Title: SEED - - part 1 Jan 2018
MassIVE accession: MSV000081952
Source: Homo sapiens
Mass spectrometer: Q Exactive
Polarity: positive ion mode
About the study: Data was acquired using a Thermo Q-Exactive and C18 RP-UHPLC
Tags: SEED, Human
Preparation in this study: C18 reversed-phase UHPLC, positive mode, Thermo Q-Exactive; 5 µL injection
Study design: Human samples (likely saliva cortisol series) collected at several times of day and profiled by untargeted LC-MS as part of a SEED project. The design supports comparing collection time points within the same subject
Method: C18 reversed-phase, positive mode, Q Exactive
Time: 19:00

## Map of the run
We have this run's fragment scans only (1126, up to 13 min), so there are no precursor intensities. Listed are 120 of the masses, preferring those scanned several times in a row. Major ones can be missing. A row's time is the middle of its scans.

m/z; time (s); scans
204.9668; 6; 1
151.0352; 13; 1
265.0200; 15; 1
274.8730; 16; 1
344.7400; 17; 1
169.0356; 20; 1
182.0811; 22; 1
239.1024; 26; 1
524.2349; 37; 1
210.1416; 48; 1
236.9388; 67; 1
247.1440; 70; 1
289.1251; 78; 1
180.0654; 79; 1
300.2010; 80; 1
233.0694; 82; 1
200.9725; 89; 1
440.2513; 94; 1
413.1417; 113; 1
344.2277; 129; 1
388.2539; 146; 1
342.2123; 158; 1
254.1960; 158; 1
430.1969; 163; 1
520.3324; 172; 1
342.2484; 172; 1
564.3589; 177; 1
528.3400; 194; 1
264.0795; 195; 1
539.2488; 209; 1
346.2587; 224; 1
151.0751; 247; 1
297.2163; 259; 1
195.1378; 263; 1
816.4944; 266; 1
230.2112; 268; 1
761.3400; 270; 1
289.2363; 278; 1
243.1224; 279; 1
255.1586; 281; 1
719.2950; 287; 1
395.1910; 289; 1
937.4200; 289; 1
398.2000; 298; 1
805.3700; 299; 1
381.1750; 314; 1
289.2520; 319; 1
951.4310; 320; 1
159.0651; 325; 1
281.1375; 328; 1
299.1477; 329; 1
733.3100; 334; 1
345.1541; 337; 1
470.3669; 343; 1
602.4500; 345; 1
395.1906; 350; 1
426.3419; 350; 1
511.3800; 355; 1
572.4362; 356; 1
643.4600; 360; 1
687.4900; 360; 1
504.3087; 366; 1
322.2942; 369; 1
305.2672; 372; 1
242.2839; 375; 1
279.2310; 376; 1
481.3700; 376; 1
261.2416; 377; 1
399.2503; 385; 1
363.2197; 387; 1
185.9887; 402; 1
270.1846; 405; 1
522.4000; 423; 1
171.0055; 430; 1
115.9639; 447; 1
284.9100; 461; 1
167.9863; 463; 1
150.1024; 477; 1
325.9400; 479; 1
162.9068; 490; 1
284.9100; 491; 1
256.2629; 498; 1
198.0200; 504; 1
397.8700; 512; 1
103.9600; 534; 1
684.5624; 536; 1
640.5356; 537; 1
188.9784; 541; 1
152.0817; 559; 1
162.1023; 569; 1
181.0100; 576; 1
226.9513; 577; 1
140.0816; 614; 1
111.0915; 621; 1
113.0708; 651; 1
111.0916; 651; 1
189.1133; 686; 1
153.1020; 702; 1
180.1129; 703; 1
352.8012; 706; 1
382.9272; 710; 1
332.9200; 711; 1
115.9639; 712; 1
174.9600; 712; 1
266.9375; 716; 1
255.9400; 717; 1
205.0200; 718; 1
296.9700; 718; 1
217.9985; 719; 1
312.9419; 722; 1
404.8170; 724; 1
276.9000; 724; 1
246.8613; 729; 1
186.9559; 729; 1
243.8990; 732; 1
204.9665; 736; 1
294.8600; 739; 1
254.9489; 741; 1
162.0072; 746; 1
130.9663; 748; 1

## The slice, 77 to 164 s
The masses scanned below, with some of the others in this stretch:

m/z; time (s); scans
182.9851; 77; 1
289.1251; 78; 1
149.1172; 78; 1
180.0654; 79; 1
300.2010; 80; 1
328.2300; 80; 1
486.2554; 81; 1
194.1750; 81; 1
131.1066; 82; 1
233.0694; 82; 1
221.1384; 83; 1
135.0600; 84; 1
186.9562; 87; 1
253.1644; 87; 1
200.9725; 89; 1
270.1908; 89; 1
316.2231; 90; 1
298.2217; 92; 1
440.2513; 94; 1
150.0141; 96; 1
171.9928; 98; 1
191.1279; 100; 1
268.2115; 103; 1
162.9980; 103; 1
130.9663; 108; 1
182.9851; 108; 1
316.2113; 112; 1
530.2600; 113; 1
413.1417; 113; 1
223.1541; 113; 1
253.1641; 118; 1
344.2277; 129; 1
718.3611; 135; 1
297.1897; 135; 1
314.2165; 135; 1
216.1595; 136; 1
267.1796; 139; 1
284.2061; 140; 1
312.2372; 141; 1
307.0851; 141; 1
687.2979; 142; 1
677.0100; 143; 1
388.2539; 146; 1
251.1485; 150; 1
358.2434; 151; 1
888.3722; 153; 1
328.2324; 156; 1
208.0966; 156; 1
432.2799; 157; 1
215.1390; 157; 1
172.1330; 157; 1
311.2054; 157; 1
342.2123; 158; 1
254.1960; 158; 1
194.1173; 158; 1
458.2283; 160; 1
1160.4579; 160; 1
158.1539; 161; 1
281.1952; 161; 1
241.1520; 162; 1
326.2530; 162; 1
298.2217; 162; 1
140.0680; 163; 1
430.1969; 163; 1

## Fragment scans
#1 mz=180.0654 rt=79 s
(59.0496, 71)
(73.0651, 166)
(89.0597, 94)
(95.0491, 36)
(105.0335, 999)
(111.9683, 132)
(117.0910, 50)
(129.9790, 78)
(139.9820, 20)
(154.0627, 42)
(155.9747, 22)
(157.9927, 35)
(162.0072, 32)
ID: Composition C9H10NO3+; not identified further. Likely class: Benzene and substituted derivatives.
Fragment ions: m/z 105.0335 C7H5O+ loss of C2H5NO2; m/z 59.0496 C3H7O+

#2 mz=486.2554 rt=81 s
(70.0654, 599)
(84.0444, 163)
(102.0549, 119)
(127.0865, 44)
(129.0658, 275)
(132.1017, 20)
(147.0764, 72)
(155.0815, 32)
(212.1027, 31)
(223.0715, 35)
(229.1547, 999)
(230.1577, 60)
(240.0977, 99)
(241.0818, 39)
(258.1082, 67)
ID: Composition C21H36N5O8+; not identified further.
Fragment ions: m/z 258.1082 C10H16N3O5+; m/z 240.0977 C10H14N3O4+; m/z 229.1547 C11H21N2O3+; m/z 147.0764 C5H11N2O3+; m/z 129.0658 C5H9N2O2+; m/z 127.0865 C6H11N2O+; m/z 102.0549 C4H8NO2+; m/z 84.0444 C4H6NO+; m/z 70.0654 C4H8N+

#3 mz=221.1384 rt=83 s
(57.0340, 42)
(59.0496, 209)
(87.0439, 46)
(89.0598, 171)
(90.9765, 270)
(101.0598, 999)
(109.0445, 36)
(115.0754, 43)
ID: Ion C10H21O5+, likely [M+H]+ of C10H20O5; structure open.
Ranked candidates for C10H20O5 [M+H]+: 2-[2-(2-methoxyethoxy)ethoxy]ethyl propanoate, CCC(=O)OCCOCCOCCOC (0.07); 1-[2-[2-(2-methoxyethoxy)ethoxy]ethoxy]propan-2-one, COCCOCCOCCOCC(C)=O (in silico) (0.05); not listed (0.88)
Fragment ions: m/z 115.0754 C6H11O2+; m/z 101.0598 C5H9O2+; m/z 89.0598 C4H9O2+; m/z 87.0439 C4H7O2+; m/z 59.0496 C3H7O+; m/z 57.0340 C3H5O+

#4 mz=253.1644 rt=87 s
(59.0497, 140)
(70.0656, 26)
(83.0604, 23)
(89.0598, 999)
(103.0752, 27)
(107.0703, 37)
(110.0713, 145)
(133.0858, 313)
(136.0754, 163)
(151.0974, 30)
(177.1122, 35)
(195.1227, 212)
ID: Level 3: related to the [M+H]+ ion of Tetraethyleneglycol monobutyl ether, CCCCOCCOCCOCCOCCO, with +O -CH2 (+1.9793 Da). Ion C11H25O6+, neutral C11H24O6. The link is tentative.
Fragment ions: m/z 195.1227 C8H19O5+ loss of C3H6O; m/z 177.1122 C8H17O4+ loss of C3H8O2; m/z 151.0974 C6H15O4+; m/z 133.0858 C6H13O3+; m/z 107.0703 C4H11O3+; m/z 103.0752 C5H11O2+; m/z 89.0598 C4H9O2+; m/z 59.0497 C3H7O+

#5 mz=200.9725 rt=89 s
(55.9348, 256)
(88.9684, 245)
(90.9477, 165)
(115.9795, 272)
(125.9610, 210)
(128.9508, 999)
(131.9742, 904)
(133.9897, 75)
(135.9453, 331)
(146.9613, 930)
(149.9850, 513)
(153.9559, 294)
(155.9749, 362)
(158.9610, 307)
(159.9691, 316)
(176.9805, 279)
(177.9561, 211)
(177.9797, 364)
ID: Reads as iron adduct ion (FeC5H7NO4+). This scan alone may not settle the call.

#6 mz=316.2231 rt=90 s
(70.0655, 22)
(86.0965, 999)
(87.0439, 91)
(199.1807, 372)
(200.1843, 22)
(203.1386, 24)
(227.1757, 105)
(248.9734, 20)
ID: Ion C15H30N3O4+, likely [M+H]+ of C15H29N3O4; structure open. Likely class: Polypeptides.
Ranked candidates for C15H29N3O4 [M+H]+: Ile-Ile-Ala, CCC(C)C(N)C(=O)NC(C(=O)NC(C)C(=O)O)C(C)CC (0.09); Leu-Leu-Ala, CC(C)CC(N)C(=O)NC(CC(C)C)C(=O)NC(C)C(=O)O (0.06); Ile-Leu-Ala, CCC(C)C(N)C(=O)NC(CC(C)C)C(=O)NC(C)C(=O)O (0.06); Leu-Ile-Ala, CCC(C)C(NC(=O)C(N)CC(C)C)C(=O)NC(C)C(=O)O (0.05); not listed (0.74)
Fragment ions: m/z 227.1757 C12H23N2O2+ loss of C3H7NO2; m/z 199.1807 C11H23N2O+; m/z 87.0439 C4H7O2+; m/z 86.0965 C5H12N+

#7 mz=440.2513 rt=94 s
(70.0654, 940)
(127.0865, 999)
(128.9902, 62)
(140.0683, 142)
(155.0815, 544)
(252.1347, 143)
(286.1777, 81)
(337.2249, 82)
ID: Ion C20H34N5O6+, likely [M+H]+ of C20H33N5O6; structure open. Likely class: Polypeptides.
Ranked candidates for C20H33N5O6 [M+H]+: CCC(C)C(NC(=O)C1CCCN1C(=O)C1CCCN1C(=O)CN)C(=O)NCC(=O)O (in silico) (0.08); CC(C)CC(NC(=O)C1CCCN1C(=O)C1CCCN1C(=O)CN)C(=O)NCC(=O)O (in silico) (0.04); not listed (0.88)
Fragment ions: m/z 252.1347 C12H18N3O3+; m/z 155.0815 C7H11N2O2+; m/z 140.0683 C5H8N4O+•; m/z 127.0865 C6H11N2O+; m/z 70.0654 C4H8N+

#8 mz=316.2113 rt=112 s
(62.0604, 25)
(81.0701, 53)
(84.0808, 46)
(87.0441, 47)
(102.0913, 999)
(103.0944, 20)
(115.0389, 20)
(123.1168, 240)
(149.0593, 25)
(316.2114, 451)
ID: Ion C16H30NO5+, likely [M+H]+ of C16H29NO5; structure open. Likely class: Fatty Acyls.
Ranked candidates for C16H29NO5 [M+H]+: COC(=O)CCC(=O)OCCN1C(C)(C)CC(O)CC1(C)C (0.11); CC1(C)CC(OC(=O)CCCC(=O)O)CC(C)(C)N1CCO (in silico) (0.03); COC(=O)CCC(=O)OC1CC(C)(C)N(CCO)C(C)(C)C1 (in silico) (0.03); not listed (0.83)
Fragment ions: m/z 316.2114 C16H30NO5+ (precursor); m/z 123.1168 C9H15+; m/z 102.0913 C5H12NO+; m/z 87.0441 C4H7O2+; m/z 84.0808 C5H10N+; m/z 81.0701 C6H9+

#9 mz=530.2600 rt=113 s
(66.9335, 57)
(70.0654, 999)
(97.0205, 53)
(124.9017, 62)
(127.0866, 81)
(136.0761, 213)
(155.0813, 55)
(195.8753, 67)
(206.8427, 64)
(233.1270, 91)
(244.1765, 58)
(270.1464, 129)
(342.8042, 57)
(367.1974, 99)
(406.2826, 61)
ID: Ion C26H36N5O7+, likely [M+H]+ of C26H35N5O7; structure open. Likely class: Polypeptides.
Ranked candidates for C26H35N5O7 [M+H]+: NC(Cc1ccc(O)cc1)C(=O)N1CCCC1C(=O)N1CCCC1C(=O)NCC(=O)N1CCCC1C(=O)O (in silico) (0.19); not listed (0.81)
Fragment ions: m/z 367.1974 C17H27N4O5+; m/z 244.1765 C10H22N5O2+; m/z 155.0813 C7H11N2O2+; m/z 136.0761 C8H10NO+; m/z 127.0866 C6H11N2O+; m/z 70.0654 C4H8N+

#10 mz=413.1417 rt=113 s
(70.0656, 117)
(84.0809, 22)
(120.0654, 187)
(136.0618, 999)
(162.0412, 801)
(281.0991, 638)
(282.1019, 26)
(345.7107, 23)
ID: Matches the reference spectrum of N6-Threonylcarbamoyladenosine. Formula C15H20N6O8, ion [M+H]+, structure CC(O)C(NC(=O)Nc1ncnc2c1ncn2C1OC(CO)C(O)C1O)C(=O)O. Class: Nucleosides, nucleotides, and analogues / Purine nucleosides.
Fragment ions: m/z 281.0991 C10H13N6O4+ (piece *n1cnc2c(NC(=O)NC(C(=O)O)C(C)O)ncnc21); m/z 162.0412 C6H4N5O+; m/z 136.0618 C5H6N5+ protonated adenine; m/z 120.0654 C4H10NO3+ (piece *NC(C(=O)O)C(C)O)

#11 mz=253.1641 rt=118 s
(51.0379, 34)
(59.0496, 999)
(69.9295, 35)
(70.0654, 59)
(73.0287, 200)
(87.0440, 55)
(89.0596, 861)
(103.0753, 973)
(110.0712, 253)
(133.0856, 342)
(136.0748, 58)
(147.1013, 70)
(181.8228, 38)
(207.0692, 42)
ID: C11H24O6, [M+H]+: 2,5,8,11,14-Pentaoxahexadecan-16-ol or an isomer (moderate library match). OCCOCCOCCOCCOCCOC. (Organic oxygen compounds / Organooxygen compounds).
Fragment ions: m/z 147.1013 C7H15O3+; m/z 133.0856 C6H13O3+; m/z 103.0753 C5H11O2+; m/z 89.0596 C4H9O2+; m/z 87.0440 C4H7O2+; m/z 59.0496 C3H7O+

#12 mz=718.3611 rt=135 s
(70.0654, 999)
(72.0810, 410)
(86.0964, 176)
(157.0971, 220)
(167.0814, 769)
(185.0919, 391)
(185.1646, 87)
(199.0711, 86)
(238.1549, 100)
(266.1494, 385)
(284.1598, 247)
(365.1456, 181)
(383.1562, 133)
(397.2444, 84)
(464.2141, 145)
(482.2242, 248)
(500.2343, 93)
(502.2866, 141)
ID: Ion C30H52N7O13+, likely [M+H]+ of C30H51N7O13; structure open. Likely class: Polypeptides.
Fragment ions: m/z 284.1598 C13H22N3O4+; m/z 266.1494 C13H20N3O3+; m/z 238.1549 C12H20N3O2+; m/z 199.0711 C8H11N2O4+; m/z 185.1646 C10H21N2O+; m/z 185.0919 C8H13N2O3+; m/z 167.0814 C8H11N2O2+; m/z 157.0971 C7H13N2O2+; m/z 86.0964 C5H12N+; m/z 72.0810 C4H10N+; m/z 70.0654 C4H8N+

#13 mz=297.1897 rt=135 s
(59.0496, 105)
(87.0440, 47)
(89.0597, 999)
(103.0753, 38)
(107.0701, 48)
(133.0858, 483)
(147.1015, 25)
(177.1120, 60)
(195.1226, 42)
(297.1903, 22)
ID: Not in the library, but it fragments like Tetraethyleneglycol monobutyl ether (CCCCOCCOCCOCCOCCO) offset by +46.0055 = +CH2O2. So [M+H]+ of C13H28O7. The formula is firmer than the structure.
Fragment ions: m/z 297.1903 C13H29O7+ (precursor); m/z 195.1226 C8H19O5+; m/z 177.1120 C8H17O4+; m/z 147.1015 C7H15O3+; m/z 133.0858 C6H13O3+; m/z 107.0701 C4H11O3+; m/z 103.0753 C5H11O2+; m/z 89.0597 C4H9O2+; m/z 87.0440 C4H7O2+; m/z 59.0496 C3H7O+

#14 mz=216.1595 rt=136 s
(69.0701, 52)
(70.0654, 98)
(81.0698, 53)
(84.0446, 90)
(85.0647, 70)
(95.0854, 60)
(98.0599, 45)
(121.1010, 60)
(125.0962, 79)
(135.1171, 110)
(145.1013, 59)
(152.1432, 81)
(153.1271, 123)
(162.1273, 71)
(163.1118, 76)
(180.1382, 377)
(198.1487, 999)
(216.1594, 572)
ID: Ion C11H22NO3+, likely [M+H]+ of C11H21NO3; structure open.
Fragment ions: m/z 216.1594 C11H22NO3+ (precursor); m/z 198.1487 C11H20NO2+ loss of H2O; m/z 180.1382 C11H18NO+ loss of 2 H2O; m/z 163.1118 C11H15O+ loss of 2 H2O + NH3; m/z 162.1273 C11H16N+ loss of 3 H2O; m/z 153.1271 C10H17O+ loss of CH5NO2; m/z 152.1432 C10H18N+ loss of CH2O2 + H2O; m/z 145.1013 C11H13+; m/z 135.1171 C10H15+; m/z 125.0962 C8H13O+ loss of C3H9NO2; m/z 121.1010 C9H13+; m/z 98.0599 C5H8NO+; m/z 95.0854 C7H11+; m/z 85.0647 C5H9O+; m/z 84.0446 C4H6NO+; m/z 81.0698 C6H9+; m/z 70.0654 C4H8N+; m/z 69.0701 C5H9+

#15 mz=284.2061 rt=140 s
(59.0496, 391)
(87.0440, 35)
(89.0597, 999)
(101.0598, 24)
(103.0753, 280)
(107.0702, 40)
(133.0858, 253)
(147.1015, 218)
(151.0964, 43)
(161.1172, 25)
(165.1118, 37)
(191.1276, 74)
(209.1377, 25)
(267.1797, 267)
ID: Ion C12H30NO6+, likely [M+NH4]+ of C12H26O6; structure open. Likely class: Organooxygen compounds.
Ranked candidates for C12H26O6 [M+NH4]+: CC(CO)OCC(C)OCCOCCOCCO (in silico) (0.05); CC(O)COC(C)COCCOCCOCCO (in silico) (0.05); COCCOCCOCCOCCOC(C)CO (0.03); not listed (0.87)
Fragment ions: m/z 267.1797 C12H27O6+ loss of NH3; m/z 191.1276 C9H19O4+; m/z 151.0964 C6H15O4+; m/z 147.1015 C7H15O3+; m/z 133.0858 C6H13O3+; m/z 107.0702 C4H11O3+; m/z 103.0753 C5H11O2+; m/z 89.0597 C4H9O2+; m/z 59.0496 C3H7O+

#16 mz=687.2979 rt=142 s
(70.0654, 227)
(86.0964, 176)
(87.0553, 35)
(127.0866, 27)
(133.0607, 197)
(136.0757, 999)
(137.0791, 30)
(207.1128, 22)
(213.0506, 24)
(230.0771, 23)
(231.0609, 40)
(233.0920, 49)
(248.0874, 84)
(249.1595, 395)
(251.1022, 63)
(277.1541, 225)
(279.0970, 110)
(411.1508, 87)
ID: Ion C32H43N6O11+, likely [M+H]+ of C32H42N6O11; structure open.
Fragment ions: m/z 411.1508 C17H23N4O8+; m/z 279.0970 C13H15N2O5+; m/z 277.1541 C15H21N2O3+; m/z 251.1022 C12H15N2O4+; m/z 249.1595 C14H21N2O2+; m/z 248.0874 C8H14N3O6+; m/z 233.0920 C12H13N2O3+; m/z 136.0757 C8H10NO+; m/z 133.0607 C4H9N2O3+; m/z 86.0964 C5H12N+; m/z 70.0654 C4H8N+

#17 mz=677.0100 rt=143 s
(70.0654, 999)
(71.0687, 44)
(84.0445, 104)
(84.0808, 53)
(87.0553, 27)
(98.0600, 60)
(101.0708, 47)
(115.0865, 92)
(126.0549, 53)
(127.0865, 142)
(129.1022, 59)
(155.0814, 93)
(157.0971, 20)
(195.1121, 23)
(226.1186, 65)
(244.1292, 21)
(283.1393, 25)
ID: Low-mass fragments fit 155.0814 C7H11N2O2+, 129.1022 C6H13N2O+, 126.0549 C6H8NO2+, 115.0865 C5H11N2O+, 98.0600 C5H8NO+, 84.0808 C5H10N+, 84.0445 C4H6NO+, 70.0654 C4H8N+. Often a marker: 70.0654 (proline immonium); isomers are possible. No formula scored well. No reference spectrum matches.

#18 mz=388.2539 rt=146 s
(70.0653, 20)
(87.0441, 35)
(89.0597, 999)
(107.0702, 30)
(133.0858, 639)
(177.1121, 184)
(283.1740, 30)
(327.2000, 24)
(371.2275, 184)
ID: [M+NH4]+ of C16H34O9: Octaethylene glycol, OCCOCCOCCOCCOCCOCCOCCOCCO. Likely class: Organooxygen compounds.
Ranked candidates for C16H34O9 [M+NH4]+: Octaethylene glycol, OCCOCCOCCOCCOCCOCCOCCOCCO (0.90); not listed (0.10)
Fragment ions: m/z 371.2275 C16H35O9+ loss of NH3; m/z 177.1121 C8H17O4+ (piece *CCOCCOCCOCCO); m/z 133.0858 C6H13O3+ (piece *CCOCCOCCO); m/z 89.0597 C4H9O2+ (piece *CCOCCO)

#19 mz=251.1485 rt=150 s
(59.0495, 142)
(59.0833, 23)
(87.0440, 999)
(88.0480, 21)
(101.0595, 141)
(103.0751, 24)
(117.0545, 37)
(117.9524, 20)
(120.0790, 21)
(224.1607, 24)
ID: Ion C11H23O6+, likely [M+H]+ of C11H22O6; structure open.
Fragment ions: m/z 101.0595 C5H9O2+; m/z 87.0440 C4H7O2+; m/z 59.0495 C3H7O+

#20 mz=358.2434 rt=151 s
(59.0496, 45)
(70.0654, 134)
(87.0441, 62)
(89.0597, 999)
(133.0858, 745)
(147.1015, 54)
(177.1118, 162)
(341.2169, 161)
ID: Ion C15H36NO8+, likely [M+NH4]+ of C15H32O8; structure open. Likely class: Organooxygen compounds.
Fragment ions: m/z 341.2169 C15H33O8+ loss of NH3; m/z 177.1118 C8H17O4+; m/z 147.1015 C7H15O3+; m/z 133.0858 C6H13O3+; m/z 89.0597 C4H9O2+; m/z 87.0441 C4H7O2+; m/z 59.0496 C3H7O+

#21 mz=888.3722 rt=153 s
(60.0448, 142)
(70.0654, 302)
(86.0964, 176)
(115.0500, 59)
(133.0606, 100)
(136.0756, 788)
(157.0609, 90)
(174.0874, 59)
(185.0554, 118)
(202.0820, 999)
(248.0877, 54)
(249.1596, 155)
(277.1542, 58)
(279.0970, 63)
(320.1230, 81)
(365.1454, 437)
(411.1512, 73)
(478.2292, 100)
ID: Ion C39H54N9O15+, likely [M+H]+ of C39H53N9O15; structure open.
Fragment ions: m/z 279.0970 C13H15N2O5+; m/z 277.1542 C15H21N2O3+; m/z 249.1596 C14H21N2O2+; m/z 248.0877 C8H14N3O6+; m/z 202.0820 C7H12N3O4+; m/z 185.0554 C7H9N2O4+; m/z 174.0874 C6H12N3O3+; m/z 157.0609 C6H9N2O3+; m/z 136.0756 C8H10NO+; m/z 133.0606 C4H9N2O3+; m/z 115.0500 C4H7N2O2+; m/z 86.0964 C5H12N+; m/z 70.0654 C4H8N+; m/z 60.0448 C2H6NO+

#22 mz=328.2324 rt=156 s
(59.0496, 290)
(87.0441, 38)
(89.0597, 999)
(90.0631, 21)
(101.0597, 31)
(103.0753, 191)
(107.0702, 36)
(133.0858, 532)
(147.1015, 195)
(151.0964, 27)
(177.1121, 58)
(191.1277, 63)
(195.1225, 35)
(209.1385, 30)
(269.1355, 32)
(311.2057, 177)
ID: Ion C14H34NO7+, likely [M+NH4]+ of C14H30O7; structure open. Likely class: Organooxygen compounds.
Ranked candidates for C14H30O7 [M+NH4]+: OCCCOCCOCCOCCOCCOCCCO (0.10); OCCCOCCCOCCOCCOCCOCCO (in silico) (0.05); CC(O)COC(C)COCCOCCOCCOCCO (in silico) (0.04); not listed (0.81)
Fragment ions: m/z 311.2057 C14H31O7+ loss of NH3; m/z 177.1121 C8H17O4+; m/z 147.1015 C7H15O3+; m/z 133.0858 C6H13O3+; m/z 103.0753 C5H11O2+; m/z 89.0597 C4H9O2+; m/z 59.0496 C3H7O+

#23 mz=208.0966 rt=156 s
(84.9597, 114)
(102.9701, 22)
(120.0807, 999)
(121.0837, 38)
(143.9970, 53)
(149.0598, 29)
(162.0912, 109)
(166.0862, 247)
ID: C11H13NO3, seen as [M+H]+. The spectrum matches N-acetylphenylalanine, CC(=O)NC(Cc1ccccc1)C(=O)O (MSI level 2). (Organic acids and derivatives > Carboxylic acids and derivatives).
Fragment ions: m/z 166.0862 C9H12NO2+ loss of C2H2O; m/z 162.0912 C10H12NO+ loss of CH2O2; m/z 149.0598 C9H9O2+ (piece *C(Cc1ccccc1)C(=O)O); m/z 120.0807 C8H10N+ phenylalanine immonium

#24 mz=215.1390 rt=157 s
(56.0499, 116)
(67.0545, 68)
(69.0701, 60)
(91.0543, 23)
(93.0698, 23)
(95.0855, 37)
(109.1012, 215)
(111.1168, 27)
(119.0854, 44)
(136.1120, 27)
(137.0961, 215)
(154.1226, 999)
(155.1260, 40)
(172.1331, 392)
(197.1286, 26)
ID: Likely Dethiobiotin, CC1NC(=O)NC1CCCCCC(=O)O (C10H18N2O3, [M+H]+).
Ranked candidates for C10H18N2O3 [M+H]+: Dethiobiotin, CC1NC(=O)NC1CCCCCC(=O)O (0.78); not listed (0.22)
Fragment ions: m/z 172.1331 C9H18NO2+ loss of HNCO; m/z 154.1226 C9H16NO+ loss of CH3NO2; m/z 137.0961 C9H13O+ loss of CH6N2O2; m/z 119.0854 C9H11+; m/z 109.1012 C8H13+; m/z 69.0701 C5H9+; m/z 67.0545 C5H7+; m/z 56.0499 C3H6N+

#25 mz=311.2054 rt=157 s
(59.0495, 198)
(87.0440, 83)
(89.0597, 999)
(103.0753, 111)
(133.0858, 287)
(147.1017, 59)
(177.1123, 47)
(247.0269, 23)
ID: Appears at about the same time as scan 22, and the two masses fit one molecule, C14H30O7, as [M+NH4]+ there and [M+H]+ here. The ion is then C14H31O7+.
Ranked candidates for C14H30O7 [M+H]+: CC(O)COC(C)COCCOCCOCCOCCO (in silico) (0.08); CC(CO)OCC(C)OCCOCCOCCOCCO (in silico) (0.07); CC(O)COCCOCCOCCOCCOCC(C)O (in silico) (0.03); not listed (0.82)
Fragment ions: m/z 177.1123 C8H17O4+; m/z 147.1017 C7H15O3+; m/z 133.0858 C6H13O3+; m/z 103.0753 C5H11O2+; m/z 89.0597 C4H9O2+; m/z 87.0440 C4H7O2+; m/z 59.0495 C3H7O+

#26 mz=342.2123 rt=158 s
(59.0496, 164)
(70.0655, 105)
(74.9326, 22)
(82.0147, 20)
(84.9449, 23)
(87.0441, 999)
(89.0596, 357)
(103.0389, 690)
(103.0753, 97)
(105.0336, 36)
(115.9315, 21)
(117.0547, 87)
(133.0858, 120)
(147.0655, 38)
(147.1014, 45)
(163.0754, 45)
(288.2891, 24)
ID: Ion C14H32NO8+, likely [M+NH4]+ of C14H28O8; structure open.
Ranked candidates for C14H28O8 [M+NH4]+: COCCOCCOCCOCCOCCOCC(=O)OC (0.19); formylmethyl hexaethylene glycol, O=CCOCCOCCOCCOCCOCCOCCO (0.04); COC(=O)CCOCCOCCOCCOCCOCCO (0.04); not listed (0.73)
Fragment ions: m/z 163.0754 C10H11O2+; m/z 147.1014 C7H15O3+; m/z 133.0858 C6H13O3+; m/z 117.0547 C5H9O3+; m/z 103.0753 C5H11O2+; m/z 103.0389 C4H7O3+; m/z 89.0596 C4H9O2+; m/z 87.0441 C4H7O2+; m/z 59.0496 C3H7O+

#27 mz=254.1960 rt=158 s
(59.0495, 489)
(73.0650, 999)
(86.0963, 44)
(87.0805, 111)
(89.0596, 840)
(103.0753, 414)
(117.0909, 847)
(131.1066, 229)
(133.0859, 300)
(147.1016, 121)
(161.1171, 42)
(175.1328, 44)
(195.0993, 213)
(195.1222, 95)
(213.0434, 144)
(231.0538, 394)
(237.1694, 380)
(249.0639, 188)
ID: Ion C11H28NO5+, likely [M+NH4]+ of C11H24O5; structure open. Likely class: Organooxygen compounds.
Fragment ions: m/z 237.1694 C11H25O5+ loss of NH3; m/z 195.1222 C8H19O5+ loss of C3H9N; m/z 175.1328 C9H19O3+; m/z 161.1171 C8H17O3+; m/z 133.0859 C6H13O3+; m/z 131.1066 C7H15O2+; m/z 117.0909 C6H13O2+; m/z 103.0753 C5H11O2+; m/z 89.0596 C4H9O2+; m/z 87.0805 C5H11O+; m/z 73.0650 C4H9O+; m/z 59.0495 C3H7O+

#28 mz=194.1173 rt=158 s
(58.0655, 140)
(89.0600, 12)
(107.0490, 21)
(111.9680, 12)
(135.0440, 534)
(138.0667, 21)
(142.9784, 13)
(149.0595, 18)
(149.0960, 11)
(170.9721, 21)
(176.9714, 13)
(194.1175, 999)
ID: Composition C11H16NO2+; not identified further. Possibly formed in the source.
Fragment ions: m/z 194.1175 C11H16NO2+ (precursor); m/z 135.0440 C8H7O2+ loss of C3H9N; m/z 107.0490 C7H7O+ loss of C4H9NO; m/z 58.0655 C3H8N+

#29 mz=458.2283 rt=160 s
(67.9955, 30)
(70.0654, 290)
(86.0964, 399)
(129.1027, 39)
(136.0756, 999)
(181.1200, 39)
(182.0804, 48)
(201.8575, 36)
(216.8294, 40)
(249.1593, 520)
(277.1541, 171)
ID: Ion C24H32N3O6+, likely [M+H]+ of C24H31N3O6; structure open. Likely class: Polypeptides.
Ranked candidates for C24H31N3O6 [M+H]+: Tyr-Leu-Tyr, CC(C)CC(NC(=O)C(N)Cc1ccc(O)cc1)C(=O)NC(Cc1ccc(O)cc1)C(=O)O (0.45); not listed (0.55)
Fragment ions: m/z 277.1541 C15H21N2O3+; m/z 249.1593 C14H21N2O2+; m/z 182.0804 C9H12NO3+; m/z 136.0756 C8H10NO+; m/z 86.0964 C5H12N+; m/z 70.0654 C4H8N+

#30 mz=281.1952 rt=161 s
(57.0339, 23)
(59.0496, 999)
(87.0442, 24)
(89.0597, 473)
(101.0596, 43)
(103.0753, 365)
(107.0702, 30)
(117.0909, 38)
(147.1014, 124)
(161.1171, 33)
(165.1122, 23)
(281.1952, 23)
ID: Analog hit: 2,5,8,11,14-Pentaoxahexadecan-16-ol | COCCOCCOCCOCCOCCO | [M+H]+ | delta +28.0313 | +C2H4. Likely C13H28O6, observed as [M+H]+. The formula is firmer than the structure.
Fragment ions: m/z 281.1952 C13H29O6+ (precursor); m/z 161.1171 C8H17O3+; m/z 147.1014 C7H15O3+; m/z 117.0909 C6H13O2+; m/z 103.0753 C5H11O2+; m/z 89.0597 C4H9O2+; m/z 87.0442 C4H7O2+; m/z 59.0496 C3H7O+

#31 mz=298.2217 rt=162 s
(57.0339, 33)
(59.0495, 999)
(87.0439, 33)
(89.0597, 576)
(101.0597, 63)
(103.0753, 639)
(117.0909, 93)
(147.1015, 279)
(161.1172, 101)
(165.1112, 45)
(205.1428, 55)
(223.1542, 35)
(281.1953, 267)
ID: Appears at about the same time as scan 30, and the two masses fit one molecule, C13H28O6, as [M+H]+ there and [M+NH4]+ here. So this ion is probably C13H32NO6+.
Ranked candidates for C13H28O6 [M+NH4]+: COCCOCCCOCCOCCOCCOC (in silico) (0.09); OCCCOCCCOCCCOCCOCCO (in silico) (0.03); not listed (0.88)
Fragment ions: m/z 281.1953 C13H29O6+ loss of NH3; m/z 205.1428 C10H21O4+; m/z 165.1112 C7H17O4+; m/z 161.1172 C8H17O3+; m/z 147.1015 C7H15O3+; m/z 117.0909 C6H13O2+; m/z 103.0753 C5H11O2+; m/z 101.0597 C5H9O2+; m/z 89.0597 C4H9O2+; m/z 59.0495 C3H7O+

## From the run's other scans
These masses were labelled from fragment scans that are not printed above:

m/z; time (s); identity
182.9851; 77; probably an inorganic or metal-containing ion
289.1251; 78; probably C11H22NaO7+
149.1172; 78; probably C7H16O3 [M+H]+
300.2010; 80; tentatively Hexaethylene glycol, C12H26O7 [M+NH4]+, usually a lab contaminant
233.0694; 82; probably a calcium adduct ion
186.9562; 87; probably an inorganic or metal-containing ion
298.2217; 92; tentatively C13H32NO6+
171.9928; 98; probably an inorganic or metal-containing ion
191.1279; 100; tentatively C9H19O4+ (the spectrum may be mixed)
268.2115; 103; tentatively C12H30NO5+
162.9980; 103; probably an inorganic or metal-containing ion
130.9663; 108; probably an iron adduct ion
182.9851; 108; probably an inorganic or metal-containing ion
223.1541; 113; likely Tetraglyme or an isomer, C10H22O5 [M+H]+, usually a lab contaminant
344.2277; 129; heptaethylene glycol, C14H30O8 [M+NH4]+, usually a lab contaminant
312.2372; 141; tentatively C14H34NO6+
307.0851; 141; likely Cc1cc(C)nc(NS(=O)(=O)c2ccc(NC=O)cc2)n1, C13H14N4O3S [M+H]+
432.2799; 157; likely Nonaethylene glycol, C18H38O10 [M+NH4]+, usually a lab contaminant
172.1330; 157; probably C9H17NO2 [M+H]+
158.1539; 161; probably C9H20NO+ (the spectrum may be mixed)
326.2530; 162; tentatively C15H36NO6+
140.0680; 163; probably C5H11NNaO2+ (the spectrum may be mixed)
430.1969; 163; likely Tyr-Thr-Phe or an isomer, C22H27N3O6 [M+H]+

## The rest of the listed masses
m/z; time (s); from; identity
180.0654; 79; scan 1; C9H10NO3+
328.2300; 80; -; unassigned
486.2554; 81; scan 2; C21H36N5O8+
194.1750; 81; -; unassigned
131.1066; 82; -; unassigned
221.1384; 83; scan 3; probably C10H20O5 [M+H]+
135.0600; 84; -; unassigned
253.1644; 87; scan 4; probably C11H24O6 [M+H]+
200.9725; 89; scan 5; probably an iron adduct ion
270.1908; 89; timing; probably [M+NH4]+ of the molecule that gives 253.1644 (C11H24O6)
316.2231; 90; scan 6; probably C15H29N3O4 [M+H]+
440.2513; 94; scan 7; probably C20H33N5O6 [M+H]+
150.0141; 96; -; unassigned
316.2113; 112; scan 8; probably C16H29NO5 [M+H]+
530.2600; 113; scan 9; probably C26H35N5O7 [M+H]+
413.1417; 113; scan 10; putatively N6-Threonylcarbamoyladenosine, C15H20N6O8 [M+H]+
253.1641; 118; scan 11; tentatively 2,5,8,11,14-Pentaoxahexadecan-16-ol or an isomer, C11H24O6 [M+H]+, usually a lab contaminant
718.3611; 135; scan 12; probably C30H51N7O13 [M+H]+
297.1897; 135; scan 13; probably C13H28O7 [M+H]+
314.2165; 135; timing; probably [M+NH4]+ of the molecule that gives 297.1897 (C13H28O7)
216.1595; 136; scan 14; probably C11H21NO3 [M+H]+
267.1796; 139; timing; probably [M+H]+ of the molecule that gives 284.2061 (C12H26O6)
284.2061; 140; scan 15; probably C12H26O6 [M+NH4]+
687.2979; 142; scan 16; probably C32H42N6O11 [M+H]+
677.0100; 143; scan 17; unassigned
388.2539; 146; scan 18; Octaethylene glycol, C16H34O9 [M+NH4]+, usually a lab contaminant
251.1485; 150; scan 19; probably C11H22O6 [M+H]+
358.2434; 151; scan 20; probably C15H32O8 [M+NH4]+
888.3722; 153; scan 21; probably C39H53N9O15 [M+H]+
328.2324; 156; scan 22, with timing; probably [M+NH4]+ of the molecule that gives 311.2054 (C14H30O7)
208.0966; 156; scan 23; putatively N-acetylphenylalanine, C11H13NO3 [M+H]+
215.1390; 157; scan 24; likely Dethiobiotin, C10H18N2O3 [M+H]+
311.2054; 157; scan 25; probably C14H30O7 [M+H]+
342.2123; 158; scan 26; probably C14H28O8 [M+NH4]+
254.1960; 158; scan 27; probably C11H24O5 [M+NH4]+, in a PEG-type series, so probably a contaminant
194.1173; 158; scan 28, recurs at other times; C11H16NO2+ (perhaps background, or a peak's tail)
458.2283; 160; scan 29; probably C24H31N3O6 [M+H]+
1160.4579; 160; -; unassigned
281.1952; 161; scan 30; probably C13H28O6 [M+H]+
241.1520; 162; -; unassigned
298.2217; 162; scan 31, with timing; probably [M+NH4]+ of the molecule that gives 281.1952 (C13H28O6)

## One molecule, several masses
- At 87 s, 2 masses probably come from one molecule, C11H24O6: 253.1644 [M+H]+ and 270.1908 [M+NH4]+.
- At 135 s, 2 masses probably come from one molecule, C13H28O7: 297.1897 [M+H]+ and 314.2165 [M+NH4]+.
- At 140 s, 2 masses probably come from one molecule, C12H26O6: 284.2061 [M+NH4]+ and 267.1796 [M+H]+.
- At 157 s, 2 masses probably come from one molecule, C14H30O7: 311.2054 [M+H]+ and 328.2324 [M+NH4]+.
- At 161 s, 2 masses probably come from one molecule, C13H28O6: 281.1952 [M+H]+ and 298.2217 [M+NH4]+.